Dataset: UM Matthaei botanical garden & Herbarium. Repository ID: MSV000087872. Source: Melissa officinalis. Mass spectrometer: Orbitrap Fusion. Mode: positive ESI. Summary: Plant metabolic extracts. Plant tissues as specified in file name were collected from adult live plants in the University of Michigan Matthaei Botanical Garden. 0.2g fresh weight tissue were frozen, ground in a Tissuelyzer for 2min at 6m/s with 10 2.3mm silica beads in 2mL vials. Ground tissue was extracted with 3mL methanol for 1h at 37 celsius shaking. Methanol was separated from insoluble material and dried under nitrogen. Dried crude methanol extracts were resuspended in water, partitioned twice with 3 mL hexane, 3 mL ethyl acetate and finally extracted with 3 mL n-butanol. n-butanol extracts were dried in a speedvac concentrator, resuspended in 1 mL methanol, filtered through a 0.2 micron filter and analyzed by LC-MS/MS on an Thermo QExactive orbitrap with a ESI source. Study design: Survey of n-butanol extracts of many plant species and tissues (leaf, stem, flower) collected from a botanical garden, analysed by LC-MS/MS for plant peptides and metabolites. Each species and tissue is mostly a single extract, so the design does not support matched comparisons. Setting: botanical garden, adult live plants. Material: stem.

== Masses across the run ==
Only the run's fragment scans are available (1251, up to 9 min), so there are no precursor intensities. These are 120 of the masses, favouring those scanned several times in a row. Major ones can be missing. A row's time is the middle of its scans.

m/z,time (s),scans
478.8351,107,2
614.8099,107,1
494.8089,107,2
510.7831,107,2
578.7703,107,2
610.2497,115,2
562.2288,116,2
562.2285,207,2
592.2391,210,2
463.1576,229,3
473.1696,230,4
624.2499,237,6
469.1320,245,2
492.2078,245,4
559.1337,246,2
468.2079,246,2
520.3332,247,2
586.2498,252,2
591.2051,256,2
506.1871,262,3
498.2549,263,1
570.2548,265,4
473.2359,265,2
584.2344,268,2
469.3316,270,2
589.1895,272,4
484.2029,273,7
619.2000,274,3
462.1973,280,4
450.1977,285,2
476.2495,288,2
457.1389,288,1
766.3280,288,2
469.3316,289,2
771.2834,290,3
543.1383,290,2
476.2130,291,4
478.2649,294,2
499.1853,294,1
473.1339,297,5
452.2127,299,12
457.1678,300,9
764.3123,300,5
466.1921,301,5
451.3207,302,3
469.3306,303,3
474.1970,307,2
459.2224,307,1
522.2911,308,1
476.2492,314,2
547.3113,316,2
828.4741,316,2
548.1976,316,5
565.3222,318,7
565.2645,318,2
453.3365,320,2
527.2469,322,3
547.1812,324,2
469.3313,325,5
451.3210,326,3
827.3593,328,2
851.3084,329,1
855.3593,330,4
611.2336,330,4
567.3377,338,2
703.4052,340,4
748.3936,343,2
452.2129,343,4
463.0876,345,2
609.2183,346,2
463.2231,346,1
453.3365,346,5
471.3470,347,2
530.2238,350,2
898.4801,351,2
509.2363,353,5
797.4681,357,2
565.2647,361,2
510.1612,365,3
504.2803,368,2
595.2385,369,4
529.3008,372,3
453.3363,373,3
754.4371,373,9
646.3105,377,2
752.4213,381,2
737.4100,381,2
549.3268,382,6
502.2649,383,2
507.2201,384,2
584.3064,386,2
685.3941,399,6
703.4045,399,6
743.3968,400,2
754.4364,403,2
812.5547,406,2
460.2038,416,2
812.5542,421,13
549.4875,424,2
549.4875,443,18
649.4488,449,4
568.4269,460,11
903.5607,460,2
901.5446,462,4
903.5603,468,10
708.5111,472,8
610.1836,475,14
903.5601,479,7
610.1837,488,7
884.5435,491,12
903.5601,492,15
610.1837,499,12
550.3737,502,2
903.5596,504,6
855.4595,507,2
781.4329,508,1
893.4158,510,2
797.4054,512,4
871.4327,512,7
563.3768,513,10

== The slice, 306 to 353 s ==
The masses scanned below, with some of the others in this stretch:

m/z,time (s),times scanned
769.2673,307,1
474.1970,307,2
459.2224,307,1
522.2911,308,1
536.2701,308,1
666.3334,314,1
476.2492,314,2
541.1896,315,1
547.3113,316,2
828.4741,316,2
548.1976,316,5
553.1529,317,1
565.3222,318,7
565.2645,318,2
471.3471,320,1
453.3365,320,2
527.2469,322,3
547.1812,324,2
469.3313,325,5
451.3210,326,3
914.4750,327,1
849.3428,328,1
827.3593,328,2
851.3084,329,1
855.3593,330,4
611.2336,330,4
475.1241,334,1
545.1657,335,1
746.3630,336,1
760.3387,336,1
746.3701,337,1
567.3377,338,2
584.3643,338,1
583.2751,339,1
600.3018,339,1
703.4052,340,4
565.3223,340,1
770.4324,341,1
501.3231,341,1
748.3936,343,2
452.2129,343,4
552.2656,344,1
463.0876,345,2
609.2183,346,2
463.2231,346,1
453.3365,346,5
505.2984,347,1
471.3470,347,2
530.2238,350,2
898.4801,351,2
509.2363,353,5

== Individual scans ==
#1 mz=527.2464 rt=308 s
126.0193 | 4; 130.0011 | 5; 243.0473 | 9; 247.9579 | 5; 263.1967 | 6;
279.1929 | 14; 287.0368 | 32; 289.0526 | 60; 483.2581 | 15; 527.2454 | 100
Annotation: C24H40NaO11+; most likely C24H40O11 as [M+Na]+. No structure assigned.
Fragment ions:
- 527.2454: precursor
- 483.2581: C23H40NaO9+ (CO2 lost)
- 289.0526: C9H14NaO9+
- 287.0368: C9H12NaO9+
- 279.1929: C15H28NaO3+
- 243.0473: C8H12NaO7+

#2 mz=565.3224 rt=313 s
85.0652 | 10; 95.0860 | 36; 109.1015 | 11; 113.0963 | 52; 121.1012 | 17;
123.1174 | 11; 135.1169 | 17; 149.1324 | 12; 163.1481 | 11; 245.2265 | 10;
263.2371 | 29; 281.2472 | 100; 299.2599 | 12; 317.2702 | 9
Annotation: Best ion formula, uncertain: C27H49O12+. Another ion of the same compound would help confirm this.
Fragment ions:
- 317.2702: C18H37O4+
- 299.2599: C18H35O3+
- 281.2472: C18H33O2+
- 263.2371: C18H31O+
- 245.2265: C18H29+
- 163.1481: C12H19+
- 149.1324: C11H17+
- 135.1169: C10H15+
- 123.1174: C9H15+
- 121.1012: C9H13+
- 113.0963: C7H13O+
- 109.1015: C8H13+
- 95.0860: C7H11+
- 85.0652: C5H9O+

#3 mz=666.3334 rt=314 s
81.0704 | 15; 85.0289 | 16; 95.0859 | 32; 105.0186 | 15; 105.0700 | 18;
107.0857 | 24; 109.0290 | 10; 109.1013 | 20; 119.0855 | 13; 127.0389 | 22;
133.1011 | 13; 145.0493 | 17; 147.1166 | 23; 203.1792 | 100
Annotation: C30H52NO15+; most likely C30H48O15 as [M+NH4]+. No structure assigned.
Fragment ions:
- 203.1792: C15H23+
- 147.1166: C11H15+
- 145.0493: C6H9O4+
- 133.1011: C10H13+
- 127.0389: C6H7O3+
- 119.0855: C9H11+
- 109.1013: C8H13+
- 109.0290: C6H5O2+
- 107.0857: C8H11+
- 105.0700: C8H9+
- 105.0186: C3H5O4+
- 95.0859: C7H11+
- 85.0289: C4H5O2+
- 81.0704: C6H9+

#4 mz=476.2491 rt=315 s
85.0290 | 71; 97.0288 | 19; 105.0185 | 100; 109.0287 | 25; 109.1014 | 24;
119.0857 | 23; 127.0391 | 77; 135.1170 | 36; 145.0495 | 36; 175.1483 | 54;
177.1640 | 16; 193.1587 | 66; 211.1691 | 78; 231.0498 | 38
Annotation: C22H38NO10+; most likely C22H34O10 as [M+NH4]+. No structure assigned.
Chance of each structure for C22H34O10 [M+NH4]+:
- CC1=CC(=O)CC(C)(C)C1CCC(C)OC1OC(COC(=O)CC(=O)O)C(O)C(O)C1O: 0.19
- other: 0.81
Fragment ions:
- 231.0498: C9H11O7+
- 211.1691: C13H23O2+
- 193.1587: C13H21O+
- 177.1640: C13H21+
- 175.1483: C13H19+
- 145.0495: C6H9O4+
- 135.1170: C10H15+
- 127.0391: C6H7O3+
- 119.0857: C9H11+
- 109.1014: C8H13+
- 109.0287: C6H5O2+
- 105.0185: C3H5O4+
- 97.0288: C5H5O2+
- 85.0290: C4H5O2+

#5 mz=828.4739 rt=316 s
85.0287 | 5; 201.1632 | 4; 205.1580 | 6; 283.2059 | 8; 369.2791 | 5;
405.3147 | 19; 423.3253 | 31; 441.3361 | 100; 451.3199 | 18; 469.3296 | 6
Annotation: C42H70NO15+; most likely C42H66O15 as [M+NH4]+. No structure assigned.
Fragment ions:
- 469.3296: C30H45O4+
- 451.3199: C30H43O3+
- 441.3361: C29H45O3+
- 423.3253: C29H43O2+
- 405.3147: C29H41O+
- 369.2791: C25H37O2+
- 283.2059: C20H27O+
- 205.1580: C14H21O+
- 201.1632: C15H21+
- 85.0287: C4H5O2+

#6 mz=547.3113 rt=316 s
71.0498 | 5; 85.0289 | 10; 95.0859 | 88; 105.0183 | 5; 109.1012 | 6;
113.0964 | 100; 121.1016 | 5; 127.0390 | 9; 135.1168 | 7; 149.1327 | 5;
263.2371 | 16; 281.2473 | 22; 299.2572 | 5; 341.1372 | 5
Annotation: Best ion formula, uncertain: C27H47O11+.
Fragment ions:
- 299.2572: C18H35O3+
- 281.2473: C18H33O2+
- 263.2371: C18H31O+
- 149.1327: C11H17+
- 135.1168: C10H15+
- 127.0390: C6H7O3+
- 121.1016: C9H13+
- 113.0964: C7H13O+
- 109.1012: C8H13+
- 105.0183: C3H5O4+
- 95.0859: C7H11+
- 85.0289: C4H5O2+
- 71.0498: C4H7O+

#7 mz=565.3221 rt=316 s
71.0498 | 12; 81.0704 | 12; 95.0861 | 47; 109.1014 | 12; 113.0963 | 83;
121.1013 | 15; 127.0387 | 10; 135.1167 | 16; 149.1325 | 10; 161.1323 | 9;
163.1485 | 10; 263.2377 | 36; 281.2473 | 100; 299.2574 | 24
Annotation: Best ion formula, uncertain: C27H49O12+. Another ion of the same compound would help confirm this.
Fragment ions:
- 299.2574: C18H35O3+
- 281.2473: C18H33O2+
- 263.2377: C18H31O+
- 163.1485: C12H19+
- 161.1323: C12H17+
- 149.1325: C11H17+
- 135.1167: C10H15+
- 127.0387: C6H7O3+
- 121.1013: C9H13+
- 113.0963: C7H13O+
- 109.1014: C8H13+
- 95.0861: C7H11+
- 81.0704: C6H9+
- 71.0498: C4H7O+

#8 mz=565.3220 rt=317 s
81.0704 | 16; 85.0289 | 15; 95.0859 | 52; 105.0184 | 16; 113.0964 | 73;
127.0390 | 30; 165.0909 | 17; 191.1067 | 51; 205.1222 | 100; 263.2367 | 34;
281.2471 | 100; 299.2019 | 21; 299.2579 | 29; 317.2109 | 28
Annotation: C27H49O12+; most likely C27H48O12 as [M+H]+. No structure assigned. A better scan would help confirm this.
Chance of each structure for C27H48O12 [M+H]+:
- Dendronobiloside a, CC(C)C1CCC2(C)C(COC3OC(CO)C(O)C(O)C3O)CCC2C1COC1OC(CO)C(O)C(O)C1O: 0.27
- other: 0.73
Fragment ions:
- 299.2579: C18H35O3+
- 299.2019: C20H27O2+
- 281.2471: C18H33O2+
- 263.2367: C18H31O+
- 205.1222: C13H17O2+
- 191.1067: C12H15O2+
- 165.0909: C10H13O2+
- 127.0390: C6H7O3+
- 113.0964: C7H13O+
- 105.0184: C3H5O4+
- 95.0859: C7H11+
- 85.0289: C4H5O2+
- 81.0704: C6H9+

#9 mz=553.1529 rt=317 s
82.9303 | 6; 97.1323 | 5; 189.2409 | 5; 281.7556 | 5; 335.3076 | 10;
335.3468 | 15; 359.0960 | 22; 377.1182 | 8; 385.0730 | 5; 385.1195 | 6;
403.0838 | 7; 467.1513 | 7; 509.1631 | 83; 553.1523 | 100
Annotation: C23H30NaO14+; most likely C23H30O14 as [M+Na]+. No structure assigned. Another ion of the same compound would help confirm this.
Fragment ions:
- 553.1523: precursor
- 509.1631: C22H30NaO12+ (CO2 lost)
- 467.1513: C20H28NaO11+ (C3H2O3 lost)
- 403.0838: C14H20NaO12+ (C9H10O2 lost)
- 385.0730: C14H18NaO11+ (C9H12O3 lost)

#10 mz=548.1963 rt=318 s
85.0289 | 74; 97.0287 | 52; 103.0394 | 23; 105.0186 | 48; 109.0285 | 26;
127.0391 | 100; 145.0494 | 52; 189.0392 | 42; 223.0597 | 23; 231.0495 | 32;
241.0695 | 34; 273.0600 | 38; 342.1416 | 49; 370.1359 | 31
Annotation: Elutes with scan 9, and together they fit one molecule, C23H30O14, as [M+Na]+ there and [M+NH4]+ here. So this ion is probably C23H34NO14+.
Fragment ions:
- 370.1359: C13H24NO11+ (C10H10O3 lost)
- 342.1416: C12H24NO10+
- 273.0600: C11H13O8+
- 231.0495: C9H11O7+
- 223.0597: C11H11O5+
- 189.0392: C7H9O6+
- 145.0494: C6H9O4+
- 127.0391: C6H7O3+
- 109.0285: C6H5O2+
- 105.0186: C3H5O4+
- 103.0394: C4H7O3+
- 97.0287: C5H5O2+
- 85.0289: C4H5O2+

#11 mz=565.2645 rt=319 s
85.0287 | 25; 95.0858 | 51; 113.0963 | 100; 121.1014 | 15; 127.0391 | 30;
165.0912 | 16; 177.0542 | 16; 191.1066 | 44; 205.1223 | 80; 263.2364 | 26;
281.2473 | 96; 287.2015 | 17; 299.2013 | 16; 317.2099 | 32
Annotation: C29H41O11+; most likely C29H40O11 as [M+H]+. No structure assigned.
Fragment ions:
- 317.2099: C20H29O3+
- 299.2013: C20H27O2+
- 287.2015: C19H27O2+
- 281.2473: C18H33O2+
- 263.2364: C18H31O+
- 205.1223: C13H17O2+
- 191.1066: C12H15O2+
- 177.0542: C10H9O3+
- 165.0912: C10H13O2+
- 127.0391: C6H7O3+
- 121.1014: C9H13+
- 113.0963: C7H13O+
- 95.0858: C7H11+
- 85.0287: C4H5O2+

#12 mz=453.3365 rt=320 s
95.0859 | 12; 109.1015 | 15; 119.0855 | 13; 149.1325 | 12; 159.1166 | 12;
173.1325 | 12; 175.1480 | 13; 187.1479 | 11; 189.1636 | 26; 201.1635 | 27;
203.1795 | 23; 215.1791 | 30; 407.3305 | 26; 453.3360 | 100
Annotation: Ion formula C30H45O3+; adduct and structure open. Class: Prenol lipids.
Fragment ions:
- 453.3360: precursor
- 407.3305: C29H43O+ (CH2O2 lost)
- 215.1791: C16H23+
- 203.1795: C15H23+
- 201.1635: C15H21+
- 189.1636: C14H21+
- 187.1479: C14H19+
- 175.1480: C13H19+
- 173.1325: C13H17+
- 159.1166: C12H15+
- 149.1325: C11H17+
- 119.0855: C9H11+
- 109.1015: C8H13+
- 95.0859: C7H11+

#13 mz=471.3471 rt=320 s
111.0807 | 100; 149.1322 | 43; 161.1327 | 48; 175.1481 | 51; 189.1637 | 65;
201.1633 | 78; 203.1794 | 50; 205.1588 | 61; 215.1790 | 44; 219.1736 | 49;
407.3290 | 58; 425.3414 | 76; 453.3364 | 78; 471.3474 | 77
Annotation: Ion formula C30H47O4+; adduct and structure open.
Fragment ions:
- 471.3474: precursor
- 453.3364: C30H45O3+ (H2O lost)
- 425.3414: C29H45O2+ (CH2O2 lost)
- 219.1736: C15H23O+
- 215.1790: C16H23+
- 205.1588: C14H21O+
- 203.1794: C15H23+
- 201.1633: C15H21+
- 189.1637: C14H21+
- 175.1481: C13H19+
- 161.1327: C12H17+
- 149.1322: C11H17+
- 111.0807: C7H11O+

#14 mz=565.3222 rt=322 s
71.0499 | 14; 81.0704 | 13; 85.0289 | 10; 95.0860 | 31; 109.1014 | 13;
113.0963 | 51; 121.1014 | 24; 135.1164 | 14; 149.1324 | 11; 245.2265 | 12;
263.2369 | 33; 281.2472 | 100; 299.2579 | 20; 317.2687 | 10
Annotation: C27H49O12+; most likely C27H48O12 as [M+H]+. No structure assigned. A better scan would help confirm this.
Chance of each structure for C27H48O12 [M+H]+:
- Dendronobiloside a, CC(C)C1CCC2(C)C(COC3OC(CO)C(O)C(O)C3O)CCC2C1COC1OC(CO)C(O)C(O)C1O: 0.27
- other: 0.73
Fragment ions:
- 317.2687: C18H37O4+
- 299.2579: C18H35O3+
- 281.2472: C18H33O2+
- 263.2369: C18H31O+
- 245.2265: C18H29+
- 149.1324: C11H17+
- 135.1164: C10H15+
- 121.1014: C9H13+
- 113.0963: C7H13O+
- 109.1014: C8H13+
- 95.0860: C7H11+
- 85.0289: C4H5O2+
- 81.0704: C6H9+
- 71.0499: C4H7O+

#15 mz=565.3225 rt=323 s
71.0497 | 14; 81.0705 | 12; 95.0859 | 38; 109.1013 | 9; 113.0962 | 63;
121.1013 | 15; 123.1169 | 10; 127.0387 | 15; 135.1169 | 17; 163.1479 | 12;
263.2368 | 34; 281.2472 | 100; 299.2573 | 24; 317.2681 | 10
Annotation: C27H49O12+; most likely C27H48O12 as [M+H]+. No structure assigned. A better scan would help confirm this.
Chance of each structure for C27H48O12 [M+H]+:
- Dendronobiloside a, CC(C)C1CCC2(C)C(COC3OC(CO)C(O)C(O)C3O)CCC2C1COC1OC(CO)C(O)C(O)C1O: 0.27
- other: 0.73
Fragment ions:
- 317.2681: C18H37O4+
- 299.2573: C18H35O3+
- 281.2472: C18H33O2+
- 263.2368: C18H31O+
- 163.1479: C12H19+
- 135.1169: C10H15+
- 127.0387: C6H7O3+
- 123.1169: C9H15+
- 121.1013: C9H13+
- 113.0962: C7H13O+
- 109.1013: C8H13+
- 95.0859: C7H11+
- 81.0705: C6H9+
- 71.0497: C4H7O+

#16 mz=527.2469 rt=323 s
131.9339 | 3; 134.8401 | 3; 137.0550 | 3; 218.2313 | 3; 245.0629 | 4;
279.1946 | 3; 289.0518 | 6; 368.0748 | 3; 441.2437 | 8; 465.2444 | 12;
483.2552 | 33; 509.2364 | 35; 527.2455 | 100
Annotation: C24H40NaO11+; most likely C24H40O11 as [M+Na]+. No structure assigned.
Fragment ions:
- 527.2455: precursor
- 509.2364: C24H38NaO10+ (H2O lost)
- 483.2552: C23H40NaO9+ (CO2 lost)
- 465.2444: C23H38NaO8+ (CH2O3 lost)
- 289.0518: C9H14NaO9+
- 245.0629: C8H14NaO7+

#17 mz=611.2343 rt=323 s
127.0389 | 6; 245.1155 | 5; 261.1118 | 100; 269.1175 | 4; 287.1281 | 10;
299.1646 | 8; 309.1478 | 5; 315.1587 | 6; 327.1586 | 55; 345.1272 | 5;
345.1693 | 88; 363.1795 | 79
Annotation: C29H39O14+; most likely C29H38O14 as [M+H]+. No structure assigned. Class: Prenol lipids.
Fragment ions:
- 363.1795: C20H27O6+
- 345.1693: C20H25O5+
- 327.1586: C20H23O4+
- 315.1587: C19H23O4+
- 309.1478: C20H21O3+
- 299.1646: C19H23O3+
- 287.1281: C17H19O4+
- 269.1175: C17H17O3+
- 261.1118: C15H17O4+
- 127.0389: C6H7O3+

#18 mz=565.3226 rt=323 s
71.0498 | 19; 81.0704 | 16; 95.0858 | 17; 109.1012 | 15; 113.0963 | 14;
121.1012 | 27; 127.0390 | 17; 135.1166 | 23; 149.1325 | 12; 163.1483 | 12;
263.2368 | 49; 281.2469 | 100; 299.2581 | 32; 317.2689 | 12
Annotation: C27H49O12+; most likely C27H48O12 as [M+H]+. No structure assigned. A better scan would help confirm this.
Chance of each structure for C27H48O12 [M+H]+:
- Dendronobiloside a, CC(C)C1CCC2(C)C(COC3OC(CO)C(O)C(O)C3O)CCC2C1COC1OC(CO)C(O)C(O)C1O: 0.27
- other: 0.73
Fragment ions:
- 317.2689: C18H37O4+
- 299.2581: C18H35O3+
- 281.2469: C18H33O2+
- 263.2368: C18H31O+
- 163.1483: C12H19+
- 149.1325: C11H17+
- 135.1166: C10H15+
- 127.0390: C6H7O3+
- 121.1012: C9H13+
- 113.0963: C7H13O+
- 109.1012: C8H13+
- 95.0858: C7H11+
- 81.0704: C6H9+
- 71.0498: C4H7O+

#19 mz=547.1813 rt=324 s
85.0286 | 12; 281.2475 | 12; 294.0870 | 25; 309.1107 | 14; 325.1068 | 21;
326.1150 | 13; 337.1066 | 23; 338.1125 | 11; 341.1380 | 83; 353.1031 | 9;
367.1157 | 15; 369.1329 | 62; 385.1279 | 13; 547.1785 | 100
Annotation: Best ion formula, uncertain: C27H31O12+.
Fragment ions:
- 547.1785: precursor
- 385.1279: C21H21O7+ (C6H10O5 lost)
- 369.1329: C21H21O6+ (C6H10O6 lost)
- 353.1031: C20H17O6+ (C7H14O6 lost)
- 341.1380: C20H21O5+
- 337.1066: C20H17O5+
- 326.1150: C19H18O5+•
- 325.1068: C19H17O5+
- 85.0286: C4H5O2+

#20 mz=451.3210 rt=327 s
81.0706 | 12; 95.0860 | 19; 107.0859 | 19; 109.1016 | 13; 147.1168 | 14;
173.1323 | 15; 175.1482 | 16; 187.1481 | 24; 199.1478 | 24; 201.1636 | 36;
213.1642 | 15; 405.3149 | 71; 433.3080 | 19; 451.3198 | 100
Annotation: Ion formula C30H43O3+; adduct and structure open. Class: Prenol lipids.
Fragment ions:
- 451.3198: precursor
- 405.3149: C29H41O+ (CH2O2 lost)
- 213.1642: C16H21+
- 201.1636: C15H21+
- 199.1478: C15H19+
- 187.1481: C14H19+
- 175.1482: C13H19+
- 173.1323: C13H17+
- 147.1168: C11H15+
- 109.1016: C8H13+
- 107.0859: C8H11+
- 95.0860: C7H11+
- 81.0706: C6H9+

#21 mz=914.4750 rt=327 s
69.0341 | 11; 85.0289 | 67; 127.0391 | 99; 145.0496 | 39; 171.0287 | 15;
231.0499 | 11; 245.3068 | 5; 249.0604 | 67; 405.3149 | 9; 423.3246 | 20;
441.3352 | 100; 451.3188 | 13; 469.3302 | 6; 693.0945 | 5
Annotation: C45H72NO18+; most likely C45H68O18 as [M+NH4]+. No structure assigned.
Fragment ions:
- 469.3302: C30H45O4+
- 451.3188: C30H43O3+
- 441.3352: C29H45O3+
- 423.3246: C29H43O2+
- 405.3149: C29H41O+
- 249.0604: C9H13O8+
- 231.0499: C9H11O7+
- 171.0287: C7H7O5+
- 145.0496: C6H9O4+
- 127.0391: C6H7O3+
- 85.0289: C4H5O2+
- 69.0341: C4H5O+

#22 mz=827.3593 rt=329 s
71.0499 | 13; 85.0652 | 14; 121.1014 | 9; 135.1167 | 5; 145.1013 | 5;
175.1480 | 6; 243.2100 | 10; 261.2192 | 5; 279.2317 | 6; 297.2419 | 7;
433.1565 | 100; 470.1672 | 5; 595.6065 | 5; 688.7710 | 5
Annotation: Best ion formula, uncertain: C38H61NaO16P+. Another ion of the same compound would help confirm this.
Fragment ions:
- 297.2419: C18H33O3+
- 279.2317: C18H31O2+
- 261.2192: C16H30NaO+
- 243.2100: C18H27+
- 175.1480: C13H19+
- 145.1013: C11H13+
- 135.1167: C10H15+
- 121.1014: C9H13+
- 85.0652: C5H9O+
- 71.0499: C4H7O+

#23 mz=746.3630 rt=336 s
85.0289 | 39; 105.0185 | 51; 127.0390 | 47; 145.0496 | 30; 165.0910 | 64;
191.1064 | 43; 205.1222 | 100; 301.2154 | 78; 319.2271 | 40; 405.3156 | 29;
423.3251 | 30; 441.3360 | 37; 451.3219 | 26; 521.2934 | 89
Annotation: C35H56NO16+; most likely C35H52O16 as [M+NH4]+. No structure assigned. Class: Prenol lipids.
Fragment ions:
- 521.2934: C25H45O11+
- 451.3219: C30H43O3+
- 441.3360: C29H45O3+
- 423.3251: C29H43O2+
- 405.3156: C29H41O+
- 319.2271: C20H31O3+
- 301.2154: C20H29O2+
- 205.1222: C13H17O2+
- 191.1064: C12H15O2+
- 165.0910: C10H13O2+
- 145.0496: C6H9O4+
- 127.0390: C6H7O3+
- 105.0185: C3H5O4+
- 85.0289: C4H5O2+

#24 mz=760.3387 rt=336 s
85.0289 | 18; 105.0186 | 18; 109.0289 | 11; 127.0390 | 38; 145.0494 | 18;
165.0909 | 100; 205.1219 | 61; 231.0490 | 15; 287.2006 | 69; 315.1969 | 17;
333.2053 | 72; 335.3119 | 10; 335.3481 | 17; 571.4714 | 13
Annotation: C35H54NO17+; most likely C35H50O17 as [M+NH4]+. No structure assigned. Class: Prenol lipids.
Fragment ions:
- 333.2053: C20H29O4+
- 315.1969: C20H27O3+
- 287.2006: C19H27O2+
- 231.0490: C9H11O7+
- 205.1219: C13H17O2+
- 165.0909: C10H13O2+
- 145.0494: C6H9O4+
- 127.0390: C6H7O3+
- 109.0289: C6H5O2+
- 105.0186: C3H5O4+
- 85.0289: C4H5O2+

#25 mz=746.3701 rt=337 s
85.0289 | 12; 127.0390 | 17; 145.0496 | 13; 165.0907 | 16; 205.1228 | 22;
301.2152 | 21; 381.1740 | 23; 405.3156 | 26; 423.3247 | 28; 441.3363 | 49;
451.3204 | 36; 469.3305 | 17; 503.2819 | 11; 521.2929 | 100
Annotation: Tentative formulas, best first: C46H52NO8+ 0.16; C34H56N3O15+ 0.11. Fragments with one fitting formula: 85.0289 C4H5O2+.

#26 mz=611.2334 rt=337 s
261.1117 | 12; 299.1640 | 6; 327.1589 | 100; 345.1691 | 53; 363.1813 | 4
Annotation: C29H39O14+; most likely C29H38O14 as [M+H]+. No structure assigned. Class: Prenol lipids.
Fragment ions:
- 363.1813: C20H27O6+
- 345.1691: C20H25O5+
- 327.1589: C20H23O4+
- 299.1640: C19H23O3+
- 261.1117: C15H17O4+

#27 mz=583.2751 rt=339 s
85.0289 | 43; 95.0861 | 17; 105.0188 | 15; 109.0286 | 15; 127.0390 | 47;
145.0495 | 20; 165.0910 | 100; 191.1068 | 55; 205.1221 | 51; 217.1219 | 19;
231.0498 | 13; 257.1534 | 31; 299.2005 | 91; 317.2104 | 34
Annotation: C29H43O12+; most likely C29H42O12 as [M+H]+. No structure assigned. Class: Prenol lipids.
Fragment ions:
- 317.2104: C20H29O3+
- 299.2005: C20H27O2+
- 257.1534: C17H21O2+
- 231.0498: C9H11O7+
- 217.1219: C14H17O2+
- 205.1221: C13H17O2+
- 191.1068: C12H15O2+
- 165.0910: C10H13O2+
- 145.0495: C6H9O4+
- 127.0390: C6H7O3+
- 109.0286: C6H5O2+
- 105.0188: C3H5O4+
- 95.0861: C7H11+
- 85.0289: C4H5O2+

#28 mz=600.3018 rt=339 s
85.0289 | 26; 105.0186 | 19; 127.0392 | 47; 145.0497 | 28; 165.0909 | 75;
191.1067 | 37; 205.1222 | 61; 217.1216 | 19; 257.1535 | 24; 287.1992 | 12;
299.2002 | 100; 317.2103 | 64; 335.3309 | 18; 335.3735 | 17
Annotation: Appears at about the same time as scan 27, and the two masses fit one molecule, C29H42O12, as [M+H]+ there and [M+NH4]+ here. That would make the ion C29H46NO12+.
Fragment ions:
- 335.3309: C23H43O+
- 317.2103: C20H29O3+
- 299.2002: C20H27O2+
- 257.1535: C17H21O2+
- 217.1216: C14H17O2+
- 205.1222: C13H17O2+
- 191.1067: C12H15O2+
- 165.0909: C10H13O2+
- 145.0497: C6H9O4+
- 127.0392: C6H7O3+
- 105.0186: C3H5O4+
- 85.0289: C4H5O2+

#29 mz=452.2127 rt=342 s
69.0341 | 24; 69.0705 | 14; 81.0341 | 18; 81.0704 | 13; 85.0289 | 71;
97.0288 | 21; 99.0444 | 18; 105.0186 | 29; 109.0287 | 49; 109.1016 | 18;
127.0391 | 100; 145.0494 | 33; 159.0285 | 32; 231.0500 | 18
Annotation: C19H34NO11+; most likely C19H30O11 as [M+NH4]+. No structure assigned.
Fragment ions:
- 231.0500: C9H11O7+
- 159.0285: C6H7O5+
- 145.0494: C6H9O4+
- 127.0391: C6H7O3+
- 109.1016: C8H13+
- 109.0287: C6H5O2+
- 105.0186: C3H5O4+
- 99.0444: C5H7O2+
- 97.0288: C5H5O2+
- 85.0289: C4H5O2+
- 81.0704: C6H9+
- 81.0341: C5H5O+
- 69.0705: C5H9+
- 69.0341: C4H5O+

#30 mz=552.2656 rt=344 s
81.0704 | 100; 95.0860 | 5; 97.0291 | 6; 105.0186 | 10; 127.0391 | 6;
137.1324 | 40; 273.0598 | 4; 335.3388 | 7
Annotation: C24H42NO13+; most likely C24H38O13 as [M+NH4]+. No structure assigned. Class: Fatty Acyls.
Fragment ions:
- 273.0598: C11H13O8+
- 137.1324: C10H17+
- 127.0391: C6H7O3+
- 105.0186: C3H5O4+
- 97.0291: C5H5O2+
- 95.0860: C7H11+
- 81.0704: C6H9+

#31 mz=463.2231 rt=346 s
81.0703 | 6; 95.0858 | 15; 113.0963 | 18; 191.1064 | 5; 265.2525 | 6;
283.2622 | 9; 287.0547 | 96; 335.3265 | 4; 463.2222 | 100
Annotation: Fragments with one fitting formula: 113.0963 C7H13O+, 95.0858 C7H11+, 81.0703 C6H9+.

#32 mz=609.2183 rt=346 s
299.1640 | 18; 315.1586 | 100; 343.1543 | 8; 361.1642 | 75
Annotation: C29H37O14+; most likely C29H36O14 as [M+H]+. No structure assigned.
Fragment ions:
- 361.1642: C20H25O6+
- 343.1543: C20H23O5+
- 315.1586: C19H23O4+
- 299.1640: C19H23O3+

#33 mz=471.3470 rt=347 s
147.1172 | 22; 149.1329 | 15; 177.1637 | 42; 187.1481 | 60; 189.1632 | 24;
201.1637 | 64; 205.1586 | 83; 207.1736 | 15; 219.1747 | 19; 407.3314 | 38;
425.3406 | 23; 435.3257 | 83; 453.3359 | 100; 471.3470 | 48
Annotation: Ion formula C30H47O4+; adduct and structure open. Class: Prenol lipids.
Fragment ions:
- 471.3470: precursor
- 453.3359: C30H45O3+ (H2O lost)
- 435.3257: C30H43O2+ (2 H2O lost)
- 425.3406: C29H45O2+ (CH2O2 lost)
- 407.3314: C29H43O+ (CH2O2 + H2O lost)
- 219.1747: C15H23O+
- 207.1736: C14H23O+
- 205.1586: C14H21O+
- 201.1637: C15H21+
- 189.1632: C14H21+
- 187.1481: C14H19+
- 177.1637: C13H21+
- 149.1329: C11H17+
- 147.1172: C11H15+

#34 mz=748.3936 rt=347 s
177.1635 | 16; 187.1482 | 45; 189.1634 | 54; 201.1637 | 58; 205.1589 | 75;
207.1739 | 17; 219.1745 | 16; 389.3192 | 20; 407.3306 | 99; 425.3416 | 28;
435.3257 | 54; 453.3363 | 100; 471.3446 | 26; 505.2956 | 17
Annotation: C36H62NO13S+; most likely C36H58O13S as [M+NH4]+. No structure assigned. Class: Prenol lipids.
Fragment ions:
- 453.3363: C30H45O3+
- 425.3416: C29H45O2+
- 407.3306: C29H43O+
- 389.3192: C29H41+
- 219.1745: C15H23O+
- 207.1739: C14H23O+
- 205.1589: C14H21O+
- 201.1637: C15H21+
- 189.1634: C14H21+
- 187.1482: C14H19+
- 177.1635: C13H21+

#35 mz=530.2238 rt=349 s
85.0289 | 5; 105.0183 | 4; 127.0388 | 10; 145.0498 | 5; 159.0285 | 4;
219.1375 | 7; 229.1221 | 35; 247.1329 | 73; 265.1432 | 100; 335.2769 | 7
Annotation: C24H36NO12+; most likely C24H32O12 as [M+NH4]+. No structure assigned.
Fragment ions:
- 265.1432: C15H21O4+
- 247.1329: C15H19O3+
- 229.1221: C15H17O2+
- 219.1375: C14H19O2+
- 159.0285: C6H7O5+
- 145.0498: C6H9O4+
- 127.0388: C6H7O3+
- 105.0183: C3H5O4+
- 85.0289: C4H5O2+

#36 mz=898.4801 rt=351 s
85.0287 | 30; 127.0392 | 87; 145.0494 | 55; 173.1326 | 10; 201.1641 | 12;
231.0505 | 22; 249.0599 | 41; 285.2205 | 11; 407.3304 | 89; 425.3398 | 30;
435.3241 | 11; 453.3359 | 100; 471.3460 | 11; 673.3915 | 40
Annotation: Ion formula C45H72NO17+; adduct and structure open.
Fragment ions:
- 471.3460: C30H47O4+
- 453.3359: C30H45O3+
- 435.3241: C30H43O2+
- 425.3398: C29H45O2+
- 407.3304: C29H43O+
- 285.2205: C20H29O+
- 249.0599: C9H13O8+
- 231.0505: C9H11O7+
- 201.1641: C15H21+
- 173.1326: C13H17+
- 145.0494: C6H9O4+
- 127.0392: C6H7O3+
- 85.0287: C4H5O2+

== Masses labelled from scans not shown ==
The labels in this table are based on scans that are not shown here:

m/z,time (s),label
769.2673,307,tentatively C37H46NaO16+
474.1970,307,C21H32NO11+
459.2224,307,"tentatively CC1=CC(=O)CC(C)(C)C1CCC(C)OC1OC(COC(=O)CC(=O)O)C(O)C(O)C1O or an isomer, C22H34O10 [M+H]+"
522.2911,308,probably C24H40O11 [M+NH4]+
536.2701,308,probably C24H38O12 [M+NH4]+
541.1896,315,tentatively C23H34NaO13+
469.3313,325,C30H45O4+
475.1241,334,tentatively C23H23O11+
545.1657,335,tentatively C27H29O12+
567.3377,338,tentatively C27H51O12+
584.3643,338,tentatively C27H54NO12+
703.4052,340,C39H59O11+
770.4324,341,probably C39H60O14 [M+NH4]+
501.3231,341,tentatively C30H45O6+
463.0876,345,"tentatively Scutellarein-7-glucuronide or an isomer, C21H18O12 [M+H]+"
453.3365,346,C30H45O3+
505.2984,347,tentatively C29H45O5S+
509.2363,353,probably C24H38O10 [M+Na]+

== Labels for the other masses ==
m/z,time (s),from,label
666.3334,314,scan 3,probably C30H48O15 [M+NH4]+
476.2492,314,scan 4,probably C22H34O10 [M+NH4]+
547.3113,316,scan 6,tentatively C27H47O11+
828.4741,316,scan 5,probably C42H66O15 [M+NH4]+
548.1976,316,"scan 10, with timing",probably [M+NH4]+ of the molecule that gives 553.1529 (C23H30O14)
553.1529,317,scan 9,probably C23H30O14 [M+Na]+
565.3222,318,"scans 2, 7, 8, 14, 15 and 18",probably C27H48O12 [M+H]+
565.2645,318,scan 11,probably C29H40O11 [M+H]+
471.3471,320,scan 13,C30H47O4+
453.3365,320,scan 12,C30H45O3+
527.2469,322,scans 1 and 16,probably C24H40O11 [M+Na]+
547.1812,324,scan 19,tentatively C27H31O12+
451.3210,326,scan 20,C30H43O3+
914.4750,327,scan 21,probably C45H68O18 [M+NH4]+
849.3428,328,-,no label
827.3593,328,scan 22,tentatively C38H61NaO16P+
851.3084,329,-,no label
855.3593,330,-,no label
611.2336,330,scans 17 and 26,probably C29H38O14 [M+H]+
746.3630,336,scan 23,probably C35H52O16 [M+NH4]+
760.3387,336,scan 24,probably C35H50O17 [M+NH4]+
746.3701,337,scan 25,no label
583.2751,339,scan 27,probably C29H42O12 [M+H]+
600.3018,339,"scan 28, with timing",probably [M+NH4]+ of the molecule that gives 583.2751 (C29H42O12)
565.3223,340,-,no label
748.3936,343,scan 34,probably C36H58O13S [M+NH4]+
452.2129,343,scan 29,probably C19H30O11 [M+NH4]+
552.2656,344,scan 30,probably C24H38O13 [M+NH4]+
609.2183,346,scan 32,probably C29H36O14 [M+H]+
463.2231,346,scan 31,no label
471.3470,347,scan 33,C30H47O4+
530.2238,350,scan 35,probably C24H32O12 [M+NH4]+
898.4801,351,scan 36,C45H72NO17+

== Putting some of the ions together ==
- At 317 s, 2 masses probably come from one molecule, C23H30O14: 553.1529 [M+Na]+ and 548.1976 [M+NH4]+.
- At 339 s, 2 masses probably come from one molecule, C29H42O12: 583.2751 [M+H]+ and 600.3018 [M+NH4]+.